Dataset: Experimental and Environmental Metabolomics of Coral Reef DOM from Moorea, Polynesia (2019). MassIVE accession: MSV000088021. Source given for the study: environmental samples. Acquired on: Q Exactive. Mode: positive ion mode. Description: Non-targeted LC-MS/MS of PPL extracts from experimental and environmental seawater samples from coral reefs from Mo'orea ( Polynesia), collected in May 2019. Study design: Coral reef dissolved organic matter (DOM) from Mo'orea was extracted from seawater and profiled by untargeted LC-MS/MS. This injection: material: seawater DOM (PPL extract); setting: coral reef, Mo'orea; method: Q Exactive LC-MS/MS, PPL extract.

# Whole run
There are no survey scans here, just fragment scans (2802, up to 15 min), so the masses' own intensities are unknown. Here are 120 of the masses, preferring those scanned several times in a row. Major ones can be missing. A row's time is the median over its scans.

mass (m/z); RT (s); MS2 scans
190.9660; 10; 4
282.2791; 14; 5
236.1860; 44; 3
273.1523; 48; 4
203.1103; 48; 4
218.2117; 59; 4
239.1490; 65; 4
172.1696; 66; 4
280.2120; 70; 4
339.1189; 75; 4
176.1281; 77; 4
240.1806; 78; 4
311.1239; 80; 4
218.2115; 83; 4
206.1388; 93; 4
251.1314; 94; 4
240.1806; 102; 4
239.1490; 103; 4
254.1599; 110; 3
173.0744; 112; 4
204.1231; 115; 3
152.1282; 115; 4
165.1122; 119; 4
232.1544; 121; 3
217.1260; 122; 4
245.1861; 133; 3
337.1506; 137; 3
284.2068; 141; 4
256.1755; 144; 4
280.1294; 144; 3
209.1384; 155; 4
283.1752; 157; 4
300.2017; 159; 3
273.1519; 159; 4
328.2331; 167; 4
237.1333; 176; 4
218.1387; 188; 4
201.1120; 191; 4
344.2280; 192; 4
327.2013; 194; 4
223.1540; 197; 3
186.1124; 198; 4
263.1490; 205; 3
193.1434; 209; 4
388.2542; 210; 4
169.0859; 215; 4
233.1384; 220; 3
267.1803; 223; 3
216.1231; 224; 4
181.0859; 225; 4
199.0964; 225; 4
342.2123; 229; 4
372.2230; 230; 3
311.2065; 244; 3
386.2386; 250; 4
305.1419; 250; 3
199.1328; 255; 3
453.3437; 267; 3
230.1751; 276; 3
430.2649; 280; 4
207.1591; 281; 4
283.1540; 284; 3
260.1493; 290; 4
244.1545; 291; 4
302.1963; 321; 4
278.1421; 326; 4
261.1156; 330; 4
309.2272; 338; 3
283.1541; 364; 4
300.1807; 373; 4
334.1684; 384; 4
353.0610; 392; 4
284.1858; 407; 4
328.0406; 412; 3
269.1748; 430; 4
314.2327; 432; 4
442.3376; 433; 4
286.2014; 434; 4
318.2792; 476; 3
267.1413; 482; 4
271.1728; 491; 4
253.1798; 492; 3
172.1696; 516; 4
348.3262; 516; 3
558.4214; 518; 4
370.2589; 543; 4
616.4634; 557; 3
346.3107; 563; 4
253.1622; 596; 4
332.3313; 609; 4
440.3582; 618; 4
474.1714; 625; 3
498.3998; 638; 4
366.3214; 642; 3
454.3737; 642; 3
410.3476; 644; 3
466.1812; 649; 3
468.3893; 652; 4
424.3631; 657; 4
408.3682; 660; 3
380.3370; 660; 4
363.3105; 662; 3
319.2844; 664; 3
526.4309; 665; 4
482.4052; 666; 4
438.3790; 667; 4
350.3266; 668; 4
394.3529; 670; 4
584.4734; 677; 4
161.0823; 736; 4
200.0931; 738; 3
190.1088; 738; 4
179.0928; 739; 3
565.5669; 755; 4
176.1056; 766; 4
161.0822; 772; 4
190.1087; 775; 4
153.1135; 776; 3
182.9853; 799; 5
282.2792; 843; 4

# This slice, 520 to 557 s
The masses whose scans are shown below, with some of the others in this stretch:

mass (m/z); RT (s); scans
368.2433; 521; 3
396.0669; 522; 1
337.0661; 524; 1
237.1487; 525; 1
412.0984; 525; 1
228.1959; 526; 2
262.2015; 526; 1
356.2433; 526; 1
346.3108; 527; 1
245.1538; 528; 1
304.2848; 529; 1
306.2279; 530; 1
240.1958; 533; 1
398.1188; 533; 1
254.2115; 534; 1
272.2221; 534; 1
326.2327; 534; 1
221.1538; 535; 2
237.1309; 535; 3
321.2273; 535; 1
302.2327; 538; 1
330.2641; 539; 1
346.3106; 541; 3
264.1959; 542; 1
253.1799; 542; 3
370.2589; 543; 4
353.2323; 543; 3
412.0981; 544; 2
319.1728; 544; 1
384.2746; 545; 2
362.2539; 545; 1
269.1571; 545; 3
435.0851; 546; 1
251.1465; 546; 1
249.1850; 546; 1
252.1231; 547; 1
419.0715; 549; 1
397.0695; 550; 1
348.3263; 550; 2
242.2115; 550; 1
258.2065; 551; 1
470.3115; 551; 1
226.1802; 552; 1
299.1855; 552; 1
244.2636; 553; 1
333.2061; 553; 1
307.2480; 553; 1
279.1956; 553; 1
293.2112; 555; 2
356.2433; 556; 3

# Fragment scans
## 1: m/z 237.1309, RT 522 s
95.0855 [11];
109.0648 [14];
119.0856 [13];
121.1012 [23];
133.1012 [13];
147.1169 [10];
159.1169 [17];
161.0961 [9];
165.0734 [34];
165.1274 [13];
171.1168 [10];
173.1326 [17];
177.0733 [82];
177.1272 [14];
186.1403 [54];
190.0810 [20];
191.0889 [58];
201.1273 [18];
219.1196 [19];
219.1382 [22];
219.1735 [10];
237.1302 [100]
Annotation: Likely formula C14H20OS ([M+H]+, ion C14H21OS+). (p = 0.72).
Peaks: m/z 95.0855 C7H11+; m/z 109.0648 C7H9O+; m/z 119.0856 C9H11+; m/z 121.1012 C9H13+; m/z 133.1012 C10H13+; m/z 147.1169 C11H15+; m/z 159.1169 C12H15+; m/z 161.0961 C11H13O+; m/z 165.0734 C10H13S+; m/z 165.1274 C11H17O+; m/z 171.1168 C13H15+; m/z 173.1326 C13H17+; m/z 177.0733 C11H13S+; m/z 177.1272 C12H17O+; m/z 186.1403 C14H18+•; m/z 190.0810 C12H14S+•; m/z 191.0889 C12H15S+; m/z 201.1273 C14H17O+; m/z 219.1196 C14H19S+; m/z 237.1302 C14H21OS+ (precursor)

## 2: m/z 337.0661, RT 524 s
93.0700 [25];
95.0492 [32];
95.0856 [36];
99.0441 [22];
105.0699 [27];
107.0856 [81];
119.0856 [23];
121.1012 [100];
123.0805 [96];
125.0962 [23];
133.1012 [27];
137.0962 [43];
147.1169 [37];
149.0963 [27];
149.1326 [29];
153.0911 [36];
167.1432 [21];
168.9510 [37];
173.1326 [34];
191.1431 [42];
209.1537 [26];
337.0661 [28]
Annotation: Fragments with one fitting formula: 133.1012 C10H13+, 125.0962 C8H13O+, 121.1012 C9H13+, 119.0856 C9H11+, 107.0856 C8H11+, 105.0699 C8H9+, 99.0441 C5H7O2+, 95.0856 C7H11+, 95.0492 C6H7O+, 93.0700 C7H9+.

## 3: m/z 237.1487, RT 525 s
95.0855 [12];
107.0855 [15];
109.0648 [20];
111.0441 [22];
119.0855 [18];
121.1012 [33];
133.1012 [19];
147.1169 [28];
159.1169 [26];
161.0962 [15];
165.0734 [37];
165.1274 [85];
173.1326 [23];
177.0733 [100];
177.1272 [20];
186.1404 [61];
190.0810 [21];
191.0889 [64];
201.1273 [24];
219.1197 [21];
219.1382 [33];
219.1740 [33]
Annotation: Composition C14H21O3+; not identified further. (p = 0.98).
Peaks: m/z 95.0855 C7H11+; m/z 107.0855 C8H11+; m/z 109.0648 C7H9O+; m/z 111.0441 C6H7O2+; m/z 119.0855 C9H11+; m/z 121.1012 C9H13+; m/z 133.1012 C10H13+; m/z 147.1169 C11H15+; m/z 159.1169 C12H15+; m/z 161.0962 C11H13O+; m/z 165.1274 C11H17O+; m/z 173.1326 C13H17+; m/z 177.1272 C12H17O+; m/z 201.1273 C14H17O+; m/z 219.1382 C14H19O2+

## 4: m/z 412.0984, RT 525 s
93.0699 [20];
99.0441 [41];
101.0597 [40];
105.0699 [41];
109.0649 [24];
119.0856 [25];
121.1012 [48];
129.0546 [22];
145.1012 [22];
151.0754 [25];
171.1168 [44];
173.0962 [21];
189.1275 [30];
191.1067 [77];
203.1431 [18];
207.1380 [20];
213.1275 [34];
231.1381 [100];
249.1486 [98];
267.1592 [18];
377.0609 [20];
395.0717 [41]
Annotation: Mass differences fit NH3 to 395.0717, H2O + NH3 to 377.0609. Fragments with one fitting formula: 171.1168 C13H15+, 151.0754 C9H11O2+, 145.1012 C11H13+, 129.0546 C6H9O3+, 121.1012 C9H13+, 119.0856 C9H11+, 109.0649 C7H9O+, 105.0699 C8H9+, 101.0597 C5H9O2+, 99.0441 C5H7O2+, 93.0699 C7H9+. Candidate ion formulas, none certain: C19H23ClNO5S+ 0.11.

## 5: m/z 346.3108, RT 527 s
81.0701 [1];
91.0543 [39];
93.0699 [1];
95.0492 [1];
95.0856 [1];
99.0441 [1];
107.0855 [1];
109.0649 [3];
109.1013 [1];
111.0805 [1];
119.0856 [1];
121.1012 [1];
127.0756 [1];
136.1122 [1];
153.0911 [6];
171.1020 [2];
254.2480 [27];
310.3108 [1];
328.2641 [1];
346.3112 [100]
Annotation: [M]+ of C23H40NO; a weak lead is CC(=O)CCCCCCCCCCCC[N+](C)(C)Cc1ccccc1 or something close to it. (p = 0.69).
Peaks: m/z 91.0543 C7H7+; m/z 109.0649 C7H9O+; m/z 254.2480 C16H32NO+; m/z 346.3112 C23H40NO+ (precursor)

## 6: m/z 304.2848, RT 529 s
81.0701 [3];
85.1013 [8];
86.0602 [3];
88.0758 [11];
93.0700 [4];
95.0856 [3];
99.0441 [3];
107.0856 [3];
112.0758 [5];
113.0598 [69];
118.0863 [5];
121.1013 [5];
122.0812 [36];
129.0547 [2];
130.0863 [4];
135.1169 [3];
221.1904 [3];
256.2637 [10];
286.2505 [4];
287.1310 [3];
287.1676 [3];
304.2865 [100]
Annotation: Ion formula probably C17H38NO3+. (p = 0.55).
Possible structures for C17H37NO3 [M+H]+ (probability): N,N-bis(2-hydroxyethyl)tridecan-1-amine oxide, CCCCCCCCCCCCC[N+]([O-])(CCO)CCO (0.44); not listed (0.56)
Peaks: m/z 81.0701 C6H9+; m/z 85.1013 C6H13+; m/z 86.0602 C4H8NO+; m/z 88.0758 C4H10NO+; m/z 93.0700 C7H9+; m/z 95.0856 C7H11+; m/z 107.0856 C8H11+; m/z 112.0758 C6H10NO+; m/z 113.0598 C6H9O2+; m/z 118.0863 C5H12NO2+; m/z 121.1013 C9H13+; m/z 122.0812 C4H12NO3+; m/z 130.0863 C6H12NO2+; m/z 256.2637 C16H34NO+; m/z 304.2865 C17H38NO3+ (precursor)

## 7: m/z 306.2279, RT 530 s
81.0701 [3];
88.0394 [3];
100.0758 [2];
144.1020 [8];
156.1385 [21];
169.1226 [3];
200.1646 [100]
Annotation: Likely formula C15H31NO5 ([M+H]+, ion C15H32NO5+). (p = 0.89).
Possible structures for C15H31NO5 [M+H]+ (probability): CCCCN(CCCC)C(=O)OCCOCCOCCO (in silico) (0.13); not listed (0.87)
Peaks: m/z 144.1020 C7H14NO2+; m/z 156.1385 C9H18NO+; m/z 200.1646 C11H22NO2+

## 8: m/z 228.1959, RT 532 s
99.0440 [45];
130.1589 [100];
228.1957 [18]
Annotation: Likely formula C13H25NO2 ([M+H]+, ion C13H26NO2+). (p = 0.90).
Possible structures for C13H25NO2 [M+H]+ (probability): N-octyl-4-oxopentanamide, CCCCCCCCNC(=O)CCC(C)=O (0.35); not listed (0.65)
Peaks: m/z 99.0440 C5H7O2+; m/z 130.1589 C8H20N+; m/z 228.1957 C13H26NO2+ (precursor)

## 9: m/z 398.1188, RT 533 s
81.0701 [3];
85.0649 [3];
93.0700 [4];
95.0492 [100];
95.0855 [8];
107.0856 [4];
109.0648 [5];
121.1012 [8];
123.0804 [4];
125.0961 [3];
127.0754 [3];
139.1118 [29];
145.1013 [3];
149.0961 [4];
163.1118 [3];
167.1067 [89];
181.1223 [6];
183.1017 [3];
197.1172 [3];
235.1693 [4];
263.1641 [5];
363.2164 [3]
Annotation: Fragments with one fitting formula: 139.1118 C9H15O+, 121.1012 C9H13+, 95.0855 C7H11+, 95.0492 C6H7O+. Candidate ion formulas, none certain: C25H17FNO3+ 0.35; C16H20N3O9+ 0.10.

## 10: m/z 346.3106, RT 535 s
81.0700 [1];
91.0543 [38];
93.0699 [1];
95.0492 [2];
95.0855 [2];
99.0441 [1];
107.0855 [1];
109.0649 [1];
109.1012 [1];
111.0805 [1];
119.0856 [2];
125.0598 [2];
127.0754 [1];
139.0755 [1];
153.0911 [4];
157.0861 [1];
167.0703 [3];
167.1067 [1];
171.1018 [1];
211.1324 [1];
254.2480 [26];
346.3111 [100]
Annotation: [M]+ of C23H40NO; a weak lead is CC(=O)CCCCCCCCCCCC[N+](C)(C)Cc1ccccc1 or something close to it. (p = 0.68).
Peaks: m/z 91.0543 C7H7+; m/z 95.0492 C6H7O+; m/z 95.0855 C7H11+; m/z 119.0856 C9H11+; m/z 254.2480 C16H32NO+; m/z 346.3111 C23H40NO+ (precursor)

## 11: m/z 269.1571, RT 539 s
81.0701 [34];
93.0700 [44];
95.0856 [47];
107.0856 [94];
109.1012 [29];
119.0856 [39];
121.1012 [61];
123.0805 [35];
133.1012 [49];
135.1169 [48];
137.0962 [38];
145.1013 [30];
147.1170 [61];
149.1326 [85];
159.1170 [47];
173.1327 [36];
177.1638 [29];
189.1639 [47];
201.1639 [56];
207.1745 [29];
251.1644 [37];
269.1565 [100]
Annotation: Ion formula probably C15H25O2S+. (p = 0.88).
Peaks: m/z 81.0701 C6H9+; m/z 93.0700 C7H9+; m/z 95.0856 C7H11+; m/z 107.0856 C8H11+; m/z 109.1012 C8H13+; m/z 119.0856 C9H11+; m/z 121.1012 C9H13+; m/z 133.1012 C10H13+; m/z 135.1169 C10H15+; m/z 137.0962 C9H13O+; m/z 145.1013 C11H13+; m/z 147.1170 C11H15+; m/z 149.1326 C11H17+; m/z 159.1170 C12H15+; m/z 173.1327 C13H17+; m/z 177.1638 C13H21+; m/z 189.1639 C14H21+; m/z 201.1639 C15H21+; m/z 207.1745 C14H23O+; m/z 269.1565 C15H25O2S+ (precursor)

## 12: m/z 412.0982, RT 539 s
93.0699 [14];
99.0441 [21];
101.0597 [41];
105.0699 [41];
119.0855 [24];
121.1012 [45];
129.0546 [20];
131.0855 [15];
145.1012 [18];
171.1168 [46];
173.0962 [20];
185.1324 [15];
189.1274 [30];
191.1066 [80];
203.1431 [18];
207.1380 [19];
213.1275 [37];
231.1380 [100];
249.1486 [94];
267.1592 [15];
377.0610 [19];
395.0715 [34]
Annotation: Mass differences fit NH3 to 395.0715, H2O + NH3 to 377.0610. Fragments with one fitting formula: 171.1168 C13H15+, 145.1012 C11H13+, 131.0855 C10H11+, 129.0546 C6H9O3+, 121.1012 C9H13+, 119.0855 C9H11+, 105.0699 C8H9+, 101.0597 C5H9O2+, 99.0441 C5H7O2+, 93.0699 C7H9+. Candidate ion formulas, none certain: C19H23ClNO5S+ 0.32.

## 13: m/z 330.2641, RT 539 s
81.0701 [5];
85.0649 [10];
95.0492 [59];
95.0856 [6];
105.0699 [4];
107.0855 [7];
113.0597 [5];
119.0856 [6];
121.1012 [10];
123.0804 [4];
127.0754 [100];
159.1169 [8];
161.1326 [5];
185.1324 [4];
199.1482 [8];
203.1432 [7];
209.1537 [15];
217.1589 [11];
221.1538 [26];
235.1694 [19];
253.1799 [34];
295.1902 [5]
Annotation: Likely formula C18H32O4 ([M+NH4]+, ion C18H36NO4+). (p = 0.88).
Peaks: m/z 81.0701 C6H9+; m/z 85.0649 C5H9O+; m/z 95.0492 C6H7O+; m/z 95.0856 C7H11+; m/z 107.0855 C8H11+; m/z 113.0597 C6H9O2+; m/z 119.0856 C9H11+; m/z 121.1012 C9H13+; m/z 127.0754 C7H11O2+; m/z 159.1169 C12H15+; m/z 161.1326 C12H17+; m/z 199.1482 C15H19+; m/z 217.1589 C15H21O+; m/z 235.1694 C15H23O2+; m/z 253.1799 C15H25O3+

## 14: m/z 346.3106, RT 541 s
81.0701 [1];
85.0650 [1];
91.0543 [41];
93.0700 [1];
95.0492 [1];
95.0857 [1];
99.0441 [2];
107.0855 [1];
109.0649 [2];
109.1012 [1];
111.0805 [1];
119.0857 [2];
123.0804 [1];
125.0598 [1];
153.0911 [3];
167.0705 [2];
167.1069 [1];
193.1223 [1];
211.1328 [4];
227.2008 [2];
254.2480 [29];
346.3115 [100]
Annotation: [M]+ of C23H40NO; a weak lead is CC(=O)CCCCCCCCCCCC[N+](C)(C)Cc1ccccc1 or something close to it. (p = 0.67).
Peaks: m/z 91.0543 C7H7+; m/z 109.0649 C7H9O+; m/z 119.0857 C9H11+; m/z 254.2480 C16H32NO+; m/z 346.3115 C23H40NO+ (precursor)

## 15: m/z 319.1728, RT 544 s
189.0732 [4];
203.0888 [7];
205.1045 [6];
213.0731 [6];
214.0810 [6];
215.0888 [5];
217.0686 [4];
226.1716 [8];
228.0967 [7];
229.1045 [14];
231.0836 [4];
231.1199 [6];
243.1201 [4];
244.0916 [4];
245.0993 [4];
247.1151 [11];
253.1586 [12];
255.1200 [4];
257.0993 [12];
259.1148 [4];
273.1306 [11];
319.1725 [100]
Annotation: Mass differences fit C2H6O to 273.1306. Candidate ion formulas, none certain: C19H27O2S+ 0.21.

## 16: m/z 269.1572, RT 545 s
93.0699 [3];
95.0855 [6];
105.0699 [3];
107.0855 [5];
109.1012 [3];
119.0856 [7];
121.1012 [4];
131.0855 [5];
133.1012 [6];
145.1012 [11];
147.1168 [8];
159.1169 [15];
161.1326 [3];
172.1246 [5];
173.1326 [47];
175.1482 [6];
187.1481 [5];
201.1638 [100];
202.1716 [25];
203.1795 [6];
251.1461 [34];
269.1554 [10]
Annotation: Ion formula probably C15H25O2S+. (p = 0.88).
Peaks: m/z 95.0855 C7H11+; m/z 107.0855 C8H11+; m/z 119.0856 C9H11+; m/z 121.1012 C9H13+; m/z 131.0855 C10H11+; m/z 133.1012 C10H13+; m/z 145.1012 C11H13+; m/z 147.1168 C11H15+; m/z 159.1169 C12H15+; m/z 173.1326 C13H17+; m/z 175.1482 C13H19+; m/z 187.1481 C14H19+; m/z 201.1638 C15H21+; m/z 202.1716 C15H22+•; m/z 203.1795 C15H23+; m/z 251.1461 C15H23OS+; m/z 269.1554 C15H25O2S+ (precursor)

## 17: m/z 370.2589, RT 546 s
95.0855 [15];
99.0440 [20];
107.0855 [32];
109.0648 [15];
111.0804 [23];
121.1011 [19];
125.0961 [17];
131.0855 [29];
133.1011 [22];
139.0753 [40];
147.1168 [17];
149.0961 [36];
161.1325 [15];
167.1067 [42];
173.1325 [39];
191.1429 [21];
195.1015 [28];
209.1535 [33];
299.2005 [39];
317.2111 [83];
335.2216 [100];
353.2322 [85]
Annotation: Likely formula C20H32O5 ([M+NH4]+, ion C20H36NO5+). (p = 0.99).
Peaks: m/z 95.0855 C7H11+; m/z 99.0440 C5H7O2+; m/z 107.0855 C8H11+; m/z 109.0648 C7H9O+; m/z 111.0804 C7H11O+; m/z 121.1011 C9H13+; m/z 125.0961 C8H13O+; m/z 131.0855 C10H11+; m/z 133.1011 C10H13+; m/z 139.0753 C8H11O2+; m/z 147.1168 C11H15+; m/z 149.0961 C10H13O+; m/z 161.1325 C12H17+; m/z 167.1067 C10H15O2+; m/z 173.1325 C13H17+; m/z 191.1429 C13H19O+; m/z 195.1015 C11H15O3+; m/z 209.1535 C13H21O2+; m/z 299.2005 C20H27O2+; m/z 317.2111 C20H29O3+; m/z 335.2216 C20H31O4+; m/z 353.2322 C20H33O5+

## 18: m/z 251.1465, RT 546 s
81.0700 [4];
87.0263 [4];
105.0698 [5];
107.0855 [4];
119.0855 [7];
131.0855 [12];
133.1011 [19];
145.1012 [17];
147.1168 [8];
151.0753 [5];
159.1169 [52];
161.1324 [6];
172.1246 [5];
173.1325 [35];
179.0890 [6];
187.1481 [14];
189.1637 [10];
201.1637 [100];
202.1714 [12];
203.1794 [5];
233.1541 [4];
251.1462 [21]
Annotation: Ion formula probably C15H23OS+. (p = 0.66).
Peaks: m/z 81.0700 C6H9+; m/z 87.0263 C4H7S+; m/z 105.0698 C8H9+; m/z 107.0855 C8H11+; m/z 119.0855 C9H11+; m/z 131.0855 C10H11+; m/z 133.1011 C10H13+; m/z 145.1012 C11H13+; m/z 147.1168 C11H15+; m/z 159.1169 C12H15+; m/z 161.1324 C12H17+; m/z 173.1325 C13H17+; m/z 179.0890 C11H15S+; m/z 187.1481 C14H19+; m/z 189.1637 C14H21+; m/z 201.1637 C15H21+; m/z 202.1714 C15H22+•; m/z 203.1794 C15H23+; m/z 251.1462 C15H23OS+ (precursor)

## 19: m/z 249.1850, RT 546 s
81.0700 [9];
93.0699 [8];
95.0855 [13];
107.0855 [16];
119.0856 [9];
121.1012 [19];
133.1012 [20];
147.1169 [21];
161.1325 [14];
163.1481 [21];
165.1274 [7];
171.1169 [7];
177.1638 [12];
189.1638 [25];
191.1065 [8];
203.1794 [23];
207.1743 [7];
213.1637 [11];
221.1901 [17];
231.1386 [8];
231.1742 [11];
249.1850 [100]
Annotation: Composition C16H25O2+; not identified further. (p = 1.00).
Peaks: m/z 81.0700 C6H9+; m/z 93.0699 C7H9+; m/z 95.0855 C7H11+; m/z 107.0855 C8H11+; m/z 119.0856 C9H11+; m/z 121.1012 C9H13+; m/z 133.1012 C10H13+; m/z 147.1169 C11H15+; m/z 161.1325 C12H17+; m/z 163.1481 C12H19+; m/z 165.1274 C11H17O+; m/z 171.1169 C13H15+; m/z 177.1638 C13H21+; m/z 189.1638 C14H21+; m/z 191.1065 C12H15O2+; m/z 203.1794 C15H23+; m/z 207.1743 C14H23O+; m/z 213.1637 C16H21+; m/z 221.1901 C15H25O+; m/z 231.1742 C16H23O+; m/z 249.1850 C16H25O2+ (precursor)

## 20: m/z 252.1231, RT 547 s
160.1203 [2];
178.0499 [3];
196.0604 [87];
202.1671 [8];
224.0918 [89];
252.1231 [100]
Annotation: [M+H]+ of C13H17NO4, probably CCOC(=O)c1cc(C(=O)OCC)c(C)nc1C. (p = 0.73). Likely class: Pyridines and derivatives.
Possible structures for C13H17NO4 [M+H]+ (probability): CCOC(=O)c1cc(C(=O)OCC)c(C)nc1C (0.73); diethyl 2-ethylpyridine-3,5-dicarboxylate, CCOC(=O)c1cnc(CC)c(C(=O)OCC)c1 (0.08); not listed (0.19)
Peaks: m/z 196.0604 C9H10NO4+; m/z 224.0918 C11H14NO4+; m/z 252.1231 C13H18NO4+ (precursor)

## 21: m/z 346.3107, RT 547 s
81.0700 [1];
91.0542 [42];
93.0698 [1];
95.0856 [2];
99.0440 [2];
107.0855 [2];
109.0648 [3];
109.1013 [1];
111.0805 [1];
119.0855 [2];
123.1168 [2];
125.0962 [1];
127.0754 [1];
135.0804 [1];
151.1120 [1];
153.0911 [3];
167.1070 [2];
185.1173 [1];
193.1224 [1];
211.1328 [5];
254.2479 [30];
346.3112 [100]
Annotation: [M]+ of C23H40NO; a weak lead is CC(=O)CCCCCCCCCCCC[N+](C)(C)Cc1ccccc1 or something close to it. (p = 0.68).
Peaks: m/z 91.0542 C7H7+; m/z 107.0855 C8H11+; m/z 109.0648 C7H9O+; m/z 119.0855 C9H11+; m/z 123.1168 C9H15+; m/z 254.2479 C16H32NO+; m/z 346.3112 C23H40NO+ (precursor)

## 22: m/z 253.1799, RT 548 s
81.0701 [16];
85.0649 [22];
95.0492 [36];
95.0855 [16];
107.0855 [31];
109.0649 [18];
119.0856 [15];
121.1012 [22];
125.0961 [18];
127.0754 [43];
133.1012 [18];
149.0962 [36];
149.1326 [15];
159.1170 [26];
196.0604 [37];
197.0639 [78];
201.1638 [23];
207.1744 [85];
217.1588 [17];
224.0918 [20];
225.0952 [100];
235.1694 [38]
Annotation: Composition C15H25O3+; not identified further. (p = 1.00).
Peaks: m/z 81.0701 C6H9+; m/z 85.0649 C5H9O+; m/z 95.0492 C6H7O+; m/z 95.0855 C7H11+; m/z 107.0855 C8H11+; m/z 109.0649 C7H9O+; m/z 119.0856 C9H11+; m/z 121.1012 C9H13+; m/z 125.0961 C8H13O+; m/z 127.0754 C7H11O2+; m/z 133.1012 C10H13+; m/z 149.0962 C10H13O+; m/z 149.1326 C11H17+; m/z 159.1170 C12H15+; m/z 207.1744 C14H23O+; m/z 217.1588 C15H21O+; m/z 235.1694 C15H23O2+

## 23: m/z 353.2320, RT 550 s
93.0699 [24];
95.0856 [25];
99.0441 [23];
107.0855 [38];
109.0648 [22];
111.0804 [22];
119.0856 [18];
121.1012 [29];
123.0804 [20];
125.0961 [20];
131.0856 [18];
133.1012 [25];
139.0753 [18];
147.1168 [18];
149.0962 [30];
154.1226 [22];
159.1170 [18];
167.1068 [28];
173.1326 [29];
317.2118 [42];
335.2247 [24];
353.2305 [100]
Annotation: Appears at about the same time as scan 17, and together they fit one molecule, C20H32O5, as [M+NH4]+ there and [M+H]+ here. So this ion is probably C20H33O5+.
Peaks: m/z 93.0699 C7H9+; m/z 95.0856 C7H11+; m/z 99.0441 C5H7O2+; m/z 107.0855 C8H11+; m/z 109.0648 C7H9O+; m/z 111.0804 C7H11O+; m/z 119.0856 C9H11+; m/z 121.1012 C9H13+; m/z 125.0961 C8H13O+; m/z 131.0856 C10H11+; m/z 133.1012 C10H13+; m/z 139.0753 C8H11O2+; m/z 147.1168 C11H15+; m/z 149.0962 C10H13O+; m/z 159.1170 C12H15+; m/z 167.1068 C10H15O2+; m/z 173.1326 C13H17+; m/z 317.2118 C20H29O3+; m/z 353.2305 C20H33O5+ (precursor)

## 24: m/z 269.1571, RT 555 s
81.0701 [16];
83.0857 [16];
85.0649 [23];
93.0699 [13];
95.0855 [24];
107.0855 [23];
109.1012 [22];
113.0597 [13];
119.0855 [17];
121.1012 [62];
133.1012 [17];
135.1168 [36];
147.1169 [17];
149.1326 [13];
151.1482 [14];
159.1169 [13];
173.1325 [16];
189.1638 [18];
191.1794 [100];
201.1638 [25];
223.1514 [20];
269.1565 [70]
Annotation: Composition C15H25O2S+; not identified further. (p = 0.95).
Peaks: m/z 81.0701 C6H9+; m/z 83.0857 C6H11+; m/z 85.0649 C5H9O+; m/z 93.0699 C7H9+; m/z 95.0855 C7H11+; m/z 107.0855 C8H11+; m/z 109.1012 C8H13+; m/z 113.0597 C6H9O2+; m/z 119.0855 C9H11+; m/z 121.1012 C9H13+; m/z 133.1012 C10H13+; m/z 135.1168 C10H15+; m/z 147.1169 C11H15+; m/z 149.1326 C11H17+; m/z 151.1482 C11H19+; m/z 159.1169 C12H15+; m/z 173.1325 C13H17+; m/z 189.1638 C14H21+; m/z 191.1794 C14H23+; m/z 201.1638 C15H21+; m/z 223.1514 C14H23S+; m/z 269.1565 C15H25O2S+ (precursor)

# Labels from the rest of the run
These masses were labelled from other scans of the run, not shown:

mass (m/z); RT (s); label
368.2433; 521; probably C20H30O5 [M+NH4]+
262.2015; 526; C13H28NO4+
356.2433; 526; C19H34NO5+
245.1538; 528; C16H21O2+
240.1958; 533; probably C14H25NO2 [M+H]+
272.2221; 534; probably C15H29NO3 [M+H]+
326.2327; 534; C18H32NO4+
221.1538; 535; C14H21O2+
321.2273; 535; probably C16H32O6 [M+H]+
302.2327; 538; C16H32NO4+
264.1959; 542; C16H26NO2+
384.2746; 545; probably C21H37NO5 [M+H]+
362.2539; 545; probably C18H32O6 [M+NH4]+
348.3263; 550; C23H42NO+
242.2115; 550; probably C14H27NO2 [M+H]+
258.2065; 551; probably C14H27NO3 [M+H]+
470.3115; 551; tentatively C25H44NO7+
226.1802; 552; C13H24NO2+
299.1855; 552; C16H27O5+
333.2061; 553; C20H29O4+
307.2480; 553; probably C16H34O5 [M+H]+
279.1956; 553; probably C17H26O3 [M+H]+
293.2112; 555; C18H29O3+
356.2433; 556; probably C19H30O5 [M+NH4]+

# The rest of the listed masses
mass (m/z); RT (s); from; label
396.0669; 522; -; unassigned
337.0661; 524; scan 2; unassigned
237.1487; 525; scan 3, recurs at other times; C14H21O3+ (perhaps background, or a peak's tail)
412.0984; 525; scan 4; unassigned
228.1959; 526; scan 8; probably C13H25NO2 [M+H]+
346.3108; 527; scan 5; tentatively CC(=O)CCCCCCCCCCCC[N+](C)(C)Cc1ccccc1 or an isomer, C23H40NO [M]+, usually a lab contaminant
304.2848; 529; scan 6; tentatively C17H38NO3+
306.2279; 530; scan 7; probably C15H31NO5 [M+H]+
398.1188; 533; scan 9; unassigned
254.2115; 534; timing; probably [M+H-H2O]+ of the molecule that gives 272.2221 (C15H29NO3)
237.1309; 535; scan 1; probably C14H20OS [M+H]+
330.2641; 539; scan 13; probably C18H32O4 [M+NH4]+
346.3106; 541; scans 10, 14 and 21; tentatively CC(=O)CCCCCCCCCCCC[N+](C)(C)Cc1ccccc1 or an isomer, C23H40NO [M]+, usually a lab contaminant
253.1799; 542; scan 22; C15H25O3+
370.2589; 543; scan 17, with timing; probably [M+NH4]+ of the molecule that gives 353.2323 (C20H32O5)
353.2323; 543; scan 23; probably C20H32O5 [M+H]+
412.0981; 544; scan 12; unassigned
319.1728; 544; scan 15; unassigned
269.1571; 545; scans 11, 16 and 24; tentatively C15H25O2S+
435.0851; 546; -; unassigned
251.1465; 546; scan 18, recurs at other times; tentatively C15H23OS+ (perhaps background, or a peak's tail)
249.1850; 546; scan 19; C16H25O2+
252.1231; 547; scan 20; likely CCOC(=O)c1cc(C(=O)OCC)c(C)nc1C, C13H17NO4 [M+H]+
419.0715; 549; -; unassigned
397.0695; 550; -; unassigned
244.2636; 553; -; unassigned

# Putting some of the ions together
- At 534 s, 2 masses probably come from one molecule, C15H29NO3: 272.2221 [M+H]+ and 254.2115 [M+H-H2O]+.
- At 543 s, 2 masses probably come from one molecule, C20H32O5: 353.2323 [M+H]+ and 370.2589 [M+NH4]+.